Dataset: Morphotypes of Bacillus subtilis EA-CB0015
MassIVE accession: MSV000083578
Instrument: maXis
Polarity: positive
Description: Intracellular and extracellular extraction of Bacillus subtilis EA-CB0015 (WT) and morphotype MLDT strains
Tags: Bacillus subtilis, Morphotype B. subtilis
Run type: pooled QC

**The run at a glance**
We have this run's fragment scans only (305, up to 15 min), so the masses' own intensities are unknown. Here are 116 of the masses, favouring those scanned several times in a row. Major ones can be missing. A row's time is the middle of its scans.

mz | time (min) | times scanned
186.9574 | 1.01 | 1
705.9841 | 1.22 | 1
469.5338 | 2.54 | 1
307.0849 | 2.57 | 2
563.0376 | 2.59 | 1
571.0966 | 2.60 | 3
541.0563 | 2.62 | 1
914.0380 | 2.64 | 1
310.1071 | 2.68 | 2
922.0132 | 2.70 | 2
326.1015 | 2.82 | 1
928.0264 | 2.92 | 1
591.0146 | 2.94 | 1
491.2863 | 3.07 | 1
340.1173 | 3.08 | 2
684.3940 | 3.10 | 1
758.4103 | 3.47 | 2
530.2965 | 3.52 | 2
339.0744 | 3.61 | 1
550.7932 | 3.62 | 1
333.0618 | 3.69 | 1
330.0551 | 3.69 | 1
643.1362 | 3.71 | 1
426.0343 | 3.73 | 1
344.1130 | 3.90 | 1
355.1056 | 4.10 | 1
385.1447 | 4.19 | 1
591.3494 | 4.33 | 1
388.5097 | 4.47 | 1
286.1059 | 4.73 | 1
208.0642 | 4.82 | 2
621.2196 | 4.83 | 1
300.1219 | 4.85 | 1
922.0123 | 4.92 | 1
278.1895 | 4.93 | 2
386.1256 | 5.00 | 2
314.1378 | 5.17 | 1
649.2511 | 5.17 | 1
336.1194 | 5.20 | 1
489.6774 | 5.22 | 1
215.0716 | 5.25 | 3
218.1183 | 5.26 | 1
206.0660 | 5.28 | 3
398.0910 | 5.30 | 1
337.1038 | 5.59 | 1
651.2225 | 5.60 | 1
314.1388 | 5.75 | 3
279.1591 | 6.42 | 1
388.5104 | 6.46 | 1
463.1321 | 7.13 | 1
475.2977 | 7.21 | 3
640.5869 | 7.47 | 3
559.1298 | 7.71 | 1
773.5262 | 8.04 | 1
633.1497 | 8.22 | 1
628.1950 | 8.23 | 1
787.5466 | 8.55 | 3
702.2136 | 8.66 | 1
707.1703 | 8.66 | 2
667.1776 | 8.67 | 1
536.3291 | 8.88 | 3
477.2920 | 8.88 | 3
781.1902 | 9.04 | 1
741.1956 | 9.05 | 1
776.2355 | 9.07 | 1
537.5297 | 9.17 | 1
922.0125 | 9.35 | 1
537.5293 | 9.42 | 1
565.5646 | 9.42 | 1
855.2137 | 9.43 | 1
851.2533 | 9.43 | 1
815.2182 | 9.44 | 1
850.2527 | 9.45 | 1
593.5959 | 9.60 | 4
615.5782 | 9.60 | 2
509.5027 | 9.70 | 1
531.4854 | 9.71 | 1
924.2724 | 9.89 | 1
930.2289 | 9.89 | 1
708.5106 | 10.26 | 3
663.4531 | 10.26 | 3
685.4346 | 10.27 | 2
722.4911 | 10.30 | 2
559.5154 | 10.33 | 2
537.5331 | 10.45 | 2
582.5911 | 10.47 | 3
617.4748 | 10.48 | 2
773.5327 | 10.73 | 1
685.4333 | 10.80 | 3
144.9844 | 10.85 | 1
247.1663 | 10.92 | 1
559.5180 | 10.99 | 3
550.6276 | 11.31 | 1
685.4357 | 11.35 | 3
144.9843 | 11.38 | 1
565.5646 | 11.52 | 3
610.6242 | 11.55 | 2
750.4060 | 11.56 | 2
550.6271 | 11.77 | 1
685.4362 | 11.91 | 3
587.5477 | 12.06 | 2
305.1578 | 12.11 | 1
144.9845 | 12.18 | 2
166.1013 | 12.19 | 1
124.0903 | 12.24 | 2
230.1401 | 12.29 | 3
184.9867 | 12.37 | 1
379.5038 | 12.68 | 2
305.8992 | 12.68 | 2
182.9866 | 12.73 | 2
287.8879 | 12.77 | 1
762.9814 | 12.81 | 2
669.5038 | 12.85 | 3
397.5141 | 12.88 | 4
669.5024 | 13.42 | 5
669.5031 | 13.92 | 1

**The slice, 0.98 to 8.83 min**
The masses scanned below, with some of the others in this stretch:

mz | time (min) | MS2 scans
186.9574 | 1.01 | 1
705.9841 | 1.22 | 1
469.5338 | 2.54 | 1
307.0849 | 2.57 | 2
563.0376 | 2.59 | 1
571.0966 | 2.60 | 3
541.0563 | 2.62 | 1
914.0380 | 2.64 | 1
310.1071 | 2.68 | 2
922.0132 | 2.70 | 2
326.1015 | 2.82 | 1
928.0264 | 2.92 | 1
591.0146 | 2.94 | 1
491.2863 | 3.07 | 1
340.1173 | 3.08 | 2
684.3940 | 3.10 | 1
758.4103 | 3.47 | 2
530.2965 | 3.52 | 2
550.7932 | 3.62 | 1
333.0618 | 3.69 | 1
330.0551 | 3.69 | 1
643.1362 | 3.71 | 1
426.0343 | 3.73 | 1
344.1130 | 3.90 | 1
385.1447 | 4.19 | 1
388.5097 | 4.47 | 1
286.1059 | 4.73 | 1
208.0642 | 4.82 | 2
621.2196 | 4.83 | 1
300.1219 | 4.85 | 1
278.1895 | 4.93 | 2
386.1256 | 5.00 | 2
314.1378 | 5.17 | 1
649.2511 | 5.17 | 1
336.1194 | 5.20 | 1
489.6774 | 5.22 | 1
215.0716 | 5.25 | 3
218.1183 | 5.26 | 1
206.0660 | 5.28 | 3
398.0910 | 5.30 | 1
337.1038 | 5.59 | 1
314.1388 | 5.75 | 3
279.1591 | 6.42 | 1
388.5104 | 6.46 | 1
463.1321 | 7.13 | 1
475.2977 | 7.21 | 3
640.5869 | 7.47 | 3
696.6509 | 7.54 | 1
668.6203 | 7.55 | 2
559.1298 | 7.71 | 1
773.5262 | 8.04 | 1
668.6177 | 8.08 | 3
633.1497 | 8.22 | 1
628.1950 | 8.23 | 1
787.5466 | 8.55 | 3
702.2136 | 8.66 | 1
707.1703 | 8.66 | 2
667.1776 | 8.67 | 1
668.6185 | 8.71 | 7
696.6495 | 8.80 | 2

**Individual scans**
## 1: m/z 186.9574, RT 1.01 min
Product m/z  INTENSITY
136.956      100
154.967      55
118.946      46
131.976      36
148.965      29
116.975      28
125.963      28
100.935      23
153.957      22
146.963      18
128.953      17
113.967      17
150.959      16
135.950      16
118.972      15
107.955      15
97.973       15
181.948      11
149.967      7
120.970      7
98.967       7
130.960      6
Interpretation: Reads as inorganic or metal-containing ion. (p = 0.80)

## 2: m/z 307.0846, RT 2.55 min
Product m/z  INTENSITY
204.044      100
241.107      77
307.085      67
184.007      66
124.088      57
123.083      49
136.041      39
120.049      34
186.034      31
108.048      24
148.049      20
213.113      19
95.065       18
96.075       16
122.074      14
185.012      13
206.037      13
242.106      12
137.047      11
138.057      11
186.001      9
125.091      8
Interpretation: Likely Cc1cc(C)nc(NS(=O)(=O)c2ccc(NC=O)cc2)n1 (C13H14N4O3S, [M+H]+). (p = 0.71). Class: Benzene and substituted derivatives.
Ranked candidates for C13H14N4O3S [M+H]+:
- Cc1cc(C)nc(NS(=O)(=O)c2ccc(NC=O)cc2)n1 (71%)
- none of these (29%)
Fragment ions:
- 108.048 C3H10NOS+ loss of C10H5N3O2
- 120.049 C4H10NOS+ loss of C9H5N3O2
- 124.088 C6H10N3+ (*Nc1nc(C)cc(C)n1)
- 136.041 C7H6NO2+ loss of C6H9N3OS
- 184.007 C7H6NO3S+ (*S(=O)(=O)c1ccc(NC=O)cc1)
- 186.034 C6H8N3O2S+ (*S(=O)(=O)Nc1nc(C)cc(C)n1)
- 204.044 C6H10N3O3S+ loss of C7H5N
- 213.113 C12H13N4+ loss of CH2O3S
- 241.107 C13H13N4O+ loss of H2O2S
- 307.085 C13H15N4O3S+ precursor

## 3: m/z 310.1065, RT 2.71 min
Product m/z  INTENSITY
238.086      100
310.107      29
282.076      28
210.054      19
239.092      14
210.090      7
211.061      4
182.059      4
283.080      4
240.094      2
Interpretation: Ion formula probably C18H16NO4+. (p = 0.58).
Fragment ions:
- 210.054 C13H8NO2+ loss of C5H8O2
- 210.090 C14H12NO+ loss of C4H4O3
- 238.086 C15H12NO2+ loss of C3H4O2
- 282.076 C16H12NO4+ loss of C2H4
- 310.107 C18H16NO4+ precursor

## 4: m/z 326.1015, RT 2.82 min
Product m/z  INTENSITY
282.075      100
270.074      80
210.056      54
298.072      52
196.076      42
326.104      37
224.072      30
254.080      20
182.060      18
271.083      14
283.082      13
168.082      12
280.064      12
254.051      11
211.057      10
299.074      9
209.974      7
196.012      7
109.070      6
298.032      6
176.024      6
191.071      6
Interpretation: Ion C18H16NO5+, likely [M+H]+ of C18H15NO5; structure open. (p = 0.72).
Fragment ions:
- 168.082 C12H10N+ loss of C6H6O5
- 182.060 C12H8NO+ loss of C6H8O4
- 191.071 C11H11O3+ loss of C7H5NO2
- 196.076 C13H10NO+ loss of C5H6O4
- 210.056 C13H8NO2+ loss of C5H8O3
- 224.072 C14H10NO2+ loss of C4H6O3
- 254.080 C15H12NO3+ loss of C3H4O2
- 282.075 C16H12NO4+ loss of C2H4O
- 298.072 C16H12NO5+ loss of C2H4
- 326.104 C18H16NO5+ precursor

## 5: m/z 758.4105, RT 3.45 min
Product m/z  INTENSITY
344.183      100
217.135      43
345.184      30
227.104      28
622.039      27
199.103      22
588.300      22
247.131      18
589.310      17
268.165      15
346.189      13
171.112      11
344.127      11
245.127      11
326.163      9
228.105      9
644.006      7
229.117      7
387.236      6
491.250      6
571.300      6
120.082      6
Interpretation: Ion C37H56N7O10+, likely [M+H]+ of C37H55N7O10; structure open. (p = 0.83). Class: Carboxylic acids and derivatives.
Ranked candidates for C37H55N7O10 [M+H]+:
- CC(NC(=O)C(N)C(C)C)C(=O)N1CCCC1C(=O)NC(Cc1ccccc1)C(=O)N1CCCC1C(=O)NC(CCC(=O)O)C(=O)NC(C(=O)O)C(C)C (in silico) (22%)
- none of these (78%)
Fragment ions:
- 120.082 C8H10N+
- 217.135 C13H17N2O+
- 268.165 C13H22N3O3+
- 589.310 C31H45N2O9+ loss of C6H11N5O

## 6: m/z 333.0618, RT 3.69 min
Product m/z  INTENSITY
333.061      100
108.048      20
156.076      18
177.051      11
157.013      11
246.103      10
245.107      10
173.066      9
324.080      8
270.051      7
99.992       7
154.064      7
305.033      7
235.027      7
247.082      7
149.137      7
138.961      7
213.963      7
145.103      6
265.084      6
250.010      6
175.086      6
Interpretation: Ion formula probably C12H14N4NaO4S+. This spectrum alone may not be enough to confirm it. (p = 0.70).
Ranked candidates for C12H14N4O4S [M+Na]+:
- Sulfadimethoxine, COc1cc(NS(=O)(=O)c2ccc(N)cc2)nc(OC)n1 (23%)
- none of these (77%)
Fragment ions:
- 108.048 C3H10NOS+
- 156.076 C6H10N3O2+ loss of C6H4NNaO2S
- 305.033 C10H10N4NaO4S+ loss of C2H4
- 333.061 C12H14N4NaO4S+ precursor

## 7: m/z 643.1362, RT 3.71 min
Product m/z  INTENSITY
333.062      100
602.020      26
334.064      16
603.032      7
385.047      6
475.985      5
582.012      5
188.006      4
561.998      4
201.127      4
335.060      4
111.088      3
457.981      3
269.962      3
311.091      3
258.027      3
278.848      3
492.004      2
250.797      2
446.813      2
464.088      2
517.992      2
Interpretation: Ion formula probably C24H28N8NaO8S2+. (p = 0.79)

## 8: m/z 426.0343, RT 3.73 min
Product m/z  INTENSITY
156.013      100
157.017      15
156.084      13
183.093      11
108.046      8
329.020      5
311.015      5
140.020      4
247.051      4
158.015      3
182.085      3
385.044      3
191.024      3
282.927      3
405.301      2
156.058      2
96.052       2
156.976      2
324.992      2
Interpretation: Ion C15H16N5O4S3+, likely [M+H]+ of C15H15N5O4S3; structure open. (p = 0.82).
Ranked candidates for C15H15N5O4S3 [M+H]+:
- Cc1nnc(NS(=O)(=O)c2ccc(NS(=O)(=O)c3ccc(N)cc3)cc2)s1 (in silico) (23%)
- none of these (77%)
Fragment ions:
- 108.046 C6H6NO+
- 156.013 C6H6NO2S+
- 311.015 C12H11N2O4S2+ loss of C3H5N3S

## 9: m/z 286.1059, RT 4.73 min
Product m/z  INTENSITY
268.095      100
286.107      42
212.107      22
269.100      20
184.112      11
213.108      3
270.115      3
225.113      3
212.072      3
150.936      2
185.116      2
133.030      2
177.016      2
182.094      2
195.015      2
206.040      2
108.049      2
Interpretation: Likely Coumarin 343, O=C(O)c1cc2cc3c4c(c2oc1=O)CCCN4CCC3 (C16H15NO4, [M+H]+). (p = 0.79). Class: Coumarins and derivatives.
Ranked candidates for C16H15NO4 [M+H]+:
- Coumarin 343, O=C(O)c1cc2cc3c4c(c2oc1=O)CCCN4CCC3 (79%)
- none of these (21%)
Fragment ions:
- 184.112 C13H14N+ loss of C3H2O4
- 212.107 C14H14NO+ loss of C2H2O3
- 268.095 C16H14NO3+ loss of H2O
- 286.107 C16H16NO4+ precursor

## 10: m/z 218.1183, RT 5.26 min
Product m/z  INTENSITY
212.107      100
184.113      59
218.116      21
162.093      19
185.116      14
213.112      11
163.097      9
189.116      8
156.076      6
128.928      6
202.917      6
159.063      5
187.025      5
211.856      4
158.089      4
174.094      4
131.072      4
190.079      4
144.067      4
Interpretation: Ion formula C13H16NO2+; adduct and structure open. A better scan would help confirm this. Much of the strong signal is not assigned to this ion.

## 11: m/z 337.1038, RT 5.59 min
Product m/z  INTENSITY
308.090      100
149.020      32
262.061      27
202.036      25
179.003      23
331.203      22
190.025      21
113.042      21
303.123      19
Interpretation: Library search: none. Formula candidates: C16H21N2O2S2+ 0.27.

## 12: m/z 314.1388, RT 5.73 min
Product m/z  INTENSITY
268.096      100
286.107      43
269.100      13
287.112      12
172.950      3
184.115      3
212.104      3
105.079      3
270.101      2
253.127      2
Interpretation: Likely Coumarin 314, CCOC(=O)c1cc2cc3c4c(c2oc1=O)CCCN4CCC3 (C18H19NO4, [M+H]+). (p = 0.79). Class: Coumarins and derivatives.
Ranked candidates for C18H19NO4 [M+H]+:
- Coumarin 314, CCOC(=O)c1cc2cc3c4c(c2oc1=O)CCCN4CCC3 (79%)
- none of these (21%)
Fragment ions:
- 268.096 C16H14NO3+ loss of C2H6O
- 286.107 C16H16NO4+ loss of C2H4

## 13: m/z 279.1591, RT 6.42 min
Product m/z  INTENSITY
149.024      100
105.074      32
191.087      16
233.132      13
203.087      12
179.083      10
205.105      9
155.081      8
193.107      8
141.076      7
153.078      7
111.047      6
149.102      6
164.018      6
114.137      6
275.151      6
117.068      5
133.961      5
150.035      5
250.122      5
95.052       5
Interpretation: Ion C16H23O4+, likely [M+H]+ of C16H22O4; structure open. (p = 0.84). Class: Benzene and substituted derivatives.
Fragment ions:
- 149.024 C8H5O3+ loss of C8H18O
- 191.087 C15H11+

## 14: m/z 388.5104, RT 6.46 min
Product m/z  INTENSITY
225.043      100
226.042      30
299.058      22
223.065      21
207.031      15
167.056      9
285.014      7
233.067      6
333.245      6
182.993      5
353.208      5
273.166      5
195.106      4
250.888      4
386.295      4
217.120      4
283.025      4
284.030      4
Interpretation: Reads as siloxane background ion. (p = 0.95)

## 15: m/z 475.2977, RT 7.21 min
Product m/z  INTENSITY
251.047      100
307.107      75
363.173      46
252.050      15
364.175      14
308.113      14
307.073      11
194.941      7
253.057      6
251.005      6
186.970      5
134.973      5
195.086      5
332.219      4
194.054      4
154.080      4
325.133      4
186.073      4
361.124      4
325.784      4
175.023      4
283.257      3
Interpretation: Tentatively bis(2,4-ditert-butylphenyl) hydrogen phosphate, CC(C)(C)c1ccc(OP(=O)(O)Oc2ccc(C(C)(C)C)cc2C(C)(C)C)c(C(C)(C)C)c1 (C28H43O4P, [M+H]+). (p = 0.53). Class: Organic phosphoric acids and derivatives. A better scan would help confirm this.
Ranked candidates for C28H43O4P [M+H]+:
- bis(2,4-ditert-butylphenyl) hydrogen phosphate, CC(C)(C)c1ccc(OP(=O)(O)Oc2ccc(C(C)(C)C)cc2C(C)(C)C)c(C(C)(C)C)c1 (53%)
- none of these (47%)
Fragment ions:
- 251.047 C12H12O4P+
- 363.173 C20H28O4P+ loss of C8H16

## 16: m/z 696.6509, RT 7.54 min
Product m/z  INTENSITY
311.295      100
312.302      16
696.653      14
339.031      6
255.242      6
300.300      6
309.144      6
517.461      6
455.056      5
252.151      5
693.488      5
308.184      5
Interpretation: Ion formula probably C43H86NO5+. (p = 0.51).
Ranked candidates for C43H86NO5 [M]+:
- 2-hydroxyethyl-methyl-bis(2-octadecanoyloxyethyl)azanium, CCCCCCCCCCCCCCCCCC(=O)OCC[N+](C)(CCO)CCOC(=O)CCCCCCCCCCCCCCCCC (20%)
- none of these (80%)
Fragment ions:
- 311.295 C20H39O2+
- 696.653 C43H86NO5+ precursor

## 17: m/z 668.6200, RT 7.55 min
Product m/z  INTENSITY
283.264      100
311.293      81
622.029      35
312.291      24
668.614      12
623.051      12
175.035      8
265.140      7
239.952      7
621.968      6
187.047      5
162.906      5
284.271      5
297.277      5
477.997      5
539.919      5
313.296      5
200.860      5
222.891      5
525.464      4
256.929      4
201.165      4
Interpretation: Ion formula C41H82NO5+; adduct and structure open. (p = 0.96). Class: Glycerolipids. A better scan would help confirm this.
Fragment ions:
- 201.165 C15H21+
- 283.264 C18H35O2+
- 297.277 C19H37O2+
- 311.293 C20H39O2+
- 312.291 C19H38NO2+
- 668.614 C41H82NO5+ precursor

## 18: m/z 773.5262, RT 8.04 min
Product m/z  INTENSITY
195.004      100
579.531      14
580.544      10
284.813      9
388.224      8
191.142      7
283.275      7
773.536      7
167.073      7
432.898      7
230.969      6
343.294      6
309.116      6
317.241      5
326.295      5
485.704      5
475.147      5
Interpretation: Ion C40H79NaO10P+, likely [M+Na]+ of C40H79O10P; structure open. (p = 0.79). Class: Glycerophospholipids.
Fragment ions:
- 195.004 C3H9NaO6P+
- 773.536 C40H79NaO10P+ precursor

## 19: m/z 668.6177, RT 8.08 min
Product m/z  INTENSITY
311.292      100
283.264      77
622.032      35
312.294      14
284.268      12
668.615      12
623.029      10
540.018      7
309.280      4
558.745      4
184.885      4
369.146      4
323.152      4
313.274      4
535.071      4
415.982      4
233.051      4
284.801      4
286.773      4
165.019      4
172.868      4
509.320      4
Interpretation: Ion formula probably C41H82NO5+. A better scan would help confirm this.

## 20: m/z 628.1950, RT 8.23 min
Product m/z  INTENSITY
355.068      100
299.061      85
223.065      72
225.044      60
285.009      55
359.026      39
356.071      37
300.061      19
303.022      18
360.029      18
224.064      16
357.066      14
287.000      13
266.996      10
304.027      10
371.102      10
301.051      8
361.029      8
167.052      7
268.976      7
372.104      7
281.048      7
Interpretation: Reads as siloxane background ion. (p = 0.95)

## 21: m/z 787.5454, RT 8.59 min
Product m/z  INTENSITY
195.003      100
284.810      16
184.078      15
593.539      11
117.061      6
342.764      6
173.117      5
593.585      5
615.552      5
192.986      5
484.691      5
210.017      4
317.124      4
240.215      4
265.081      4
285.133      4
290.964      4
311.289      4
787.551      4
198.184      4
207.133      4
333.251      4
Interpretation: Ion C41H81NaO10P+, likely [M+Na]+ of C41H81O10P; structure open. A better scan would help confirm this. (p = 0.74).
Fragment ions:
- 173.117 C9H17O3+
- 195.003 C3H9NaO6P+
- 787.551 C41H81NaO10P+ precursor

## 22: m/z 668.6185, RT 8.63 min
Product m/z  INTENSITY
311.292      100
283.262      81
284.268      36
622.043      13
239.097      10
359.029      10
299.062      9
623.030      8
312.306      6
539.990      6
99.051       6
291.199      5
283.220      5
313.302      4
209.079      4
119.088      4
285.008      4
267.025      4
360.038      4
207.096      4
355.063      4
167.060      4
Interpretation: Ion formula probably C41H82NO5+.

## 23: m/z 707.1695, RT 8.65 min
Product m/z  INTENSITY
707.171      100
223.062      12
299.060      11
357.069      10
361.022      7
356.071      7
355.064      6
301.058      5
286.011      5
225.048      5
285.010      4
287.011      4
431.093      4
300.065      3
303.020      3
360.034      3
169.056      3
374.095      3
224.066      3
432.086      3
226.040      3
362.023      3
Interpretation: Reads as siloxane background ion. A better scan would help confirm this. (p = 0.93)

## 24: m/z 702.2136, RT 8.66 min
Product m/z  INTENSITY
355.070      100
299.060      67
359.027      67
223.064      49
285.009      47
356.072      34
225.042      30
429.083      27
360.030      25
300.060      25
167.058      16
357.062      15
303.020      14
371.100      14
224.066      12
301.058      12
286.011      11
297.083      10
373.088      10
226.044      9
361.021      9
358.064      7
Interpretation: Reads as siloxane background ion. (p = 0.95)

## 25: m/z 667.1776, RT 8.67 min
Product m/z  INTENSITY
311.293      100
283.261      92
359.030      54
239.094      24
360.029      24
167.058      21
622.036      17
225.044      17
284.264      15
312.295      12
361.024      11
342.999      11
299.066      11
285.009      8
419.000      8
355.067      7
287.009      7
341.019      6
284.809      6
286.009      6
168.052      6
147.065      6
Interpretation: Reads as siloxane background ion. A better scan would help confirm this. (p = 0.93)

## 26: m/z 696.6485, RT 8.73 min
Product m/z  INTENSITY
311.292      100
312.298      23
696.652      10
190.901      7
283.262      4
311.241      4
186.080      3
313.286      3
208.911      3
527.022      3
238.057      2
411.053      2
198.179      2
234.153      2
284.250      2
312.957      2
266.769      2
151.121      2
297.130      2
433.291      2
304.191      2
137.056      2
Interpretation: Ion formula probably C43H86NO5+. A better scan would help confirm this.

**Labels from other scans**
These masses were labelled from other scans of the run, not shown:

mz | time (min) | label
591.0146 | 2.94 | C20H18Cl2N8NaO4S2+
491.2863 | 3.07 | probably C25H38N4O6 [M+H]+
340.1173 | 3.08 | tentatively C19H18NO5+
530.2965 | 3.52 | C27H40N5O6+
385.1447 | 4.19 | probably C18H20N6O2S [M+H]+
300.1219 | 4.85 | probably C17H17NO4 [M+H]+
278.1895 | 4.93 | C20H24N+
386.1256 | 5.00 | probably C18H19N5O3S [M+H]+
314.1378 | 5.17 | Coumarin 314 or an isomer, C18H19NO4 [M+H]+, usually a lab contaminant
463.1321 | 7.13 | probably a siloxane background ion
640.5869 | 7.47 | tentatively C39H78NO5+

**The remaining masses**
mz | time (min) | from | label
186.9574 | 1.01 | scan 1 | probably an inorganic or metal-containing ion
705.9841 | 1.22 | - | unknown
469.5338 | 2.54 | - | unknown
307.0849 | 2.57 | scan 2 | likely Cc1cc(C)nc(NS(=O)(=O)c2ccc(NC=O)cc2)n1, C13H14N4O3S [M+H]+
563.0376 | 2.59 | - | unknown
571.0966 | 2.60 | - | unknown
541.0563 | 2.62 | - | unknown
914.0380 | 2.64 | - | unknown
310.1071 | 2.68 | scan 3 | tentatively C18H16NO4+
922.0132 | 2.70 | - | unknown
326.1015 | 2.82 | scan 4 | probably C18H15NO5 [M+H]+
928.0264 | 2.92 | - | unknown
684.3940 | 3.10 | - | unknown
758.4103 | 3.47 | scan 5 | probably C37H55N7O10 [M+H]+
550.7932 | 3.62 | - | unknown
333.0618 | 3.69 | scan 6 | tentatively C12H14N4NaO4S+
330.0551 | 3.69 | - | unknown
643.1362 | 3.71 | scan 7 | tentatively C24H28N8NaO8S2+
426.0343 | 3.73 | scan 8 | probably C15H15N5O4S3 [M+H]+
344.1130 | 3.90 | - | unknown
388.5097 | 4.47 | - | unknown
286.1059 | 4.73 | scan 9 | likely Coumarin 343, C16H15NO4 [M+H]+, usually a lab contaminant
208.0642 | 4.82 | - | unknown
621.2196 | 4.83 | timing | probably [2M+Na]+ of the molecule that gives 300.1219 (C17H17NO4)
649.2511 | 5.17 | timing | probably [2M+Na]+ of the molecule that gives 314.1378 (Coumarin 314 or an isomer), usually a lab contaminant
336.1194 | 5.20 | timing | probably [M+Na]+ of the molecule that gives 314.1378 (Coumarin 314 or an isomer), usually a lab contaminant
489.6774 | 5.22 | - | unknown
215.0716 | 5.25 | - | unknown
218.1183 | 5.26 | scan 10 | probably C13H16NO2+ (the spectrum may be mixed)
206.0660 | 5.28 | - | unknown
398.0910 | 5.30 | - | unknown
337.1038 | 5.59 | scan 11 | unknown
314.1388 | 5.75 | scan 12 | likely Coumarin 314, C18H19NO4 [M+H]+, usually a lab contaminant
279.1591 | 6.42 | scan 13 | probably C16H22O4 [M+H]+
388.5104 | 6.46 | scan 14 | probably a siloxane background ion
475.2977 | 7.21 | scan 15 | tentatively bis(2,4-ditert-butylphenyl) hydrogen phosphate, C28H43O4P [M+H]+, usually a lab contaminant
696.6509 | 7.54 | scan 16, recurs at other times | tentatively C43H86NO5+ (perhaps background, or a peak's tail)
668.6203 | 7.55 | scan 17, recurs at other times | probably C41H82NO5+ (perhaps background, or a peak's tail)
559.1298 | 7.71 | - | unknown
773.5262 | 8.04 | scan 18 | probably C40H79O10P [M+Na]+
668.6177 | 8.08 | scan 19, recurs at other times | tentatively C41H82NO5+ (perhaps background, or a peak's tail)
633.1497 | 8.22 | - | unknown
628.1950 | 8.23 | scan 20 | probably a siloxane background ion
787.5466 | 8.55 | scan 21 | probably C41H81O10P [M+Na]+
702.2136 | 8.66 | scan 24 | probably a siloxane background ion
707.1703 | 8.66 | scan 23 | probably a siloxane background ion
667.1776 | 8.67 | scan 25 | probably a siloxane background ion
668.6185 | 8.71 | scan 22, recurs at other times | tentatively C41H82NO5+ (perhaps background, or a peak's tail)
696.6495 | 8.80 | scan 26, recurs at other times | tentatively C43H86NO5+ (perhaps background, or a peak's tail)

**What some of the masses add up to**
- At 4.85 min, 2 masses probably come from one molecule, C17H17NO4: 300.1219 [M+H]+ and 621.2196 [2M+Na]+.
- At 5.17 min, 3 masses probably come from one molecule, Coumarin 314 or an isomer (C18H19NO4), usually a lab contaminant: 314.1378 [M+H]+, 336.1194 [M+Na]+ and 649.2511 [2M+Na]+.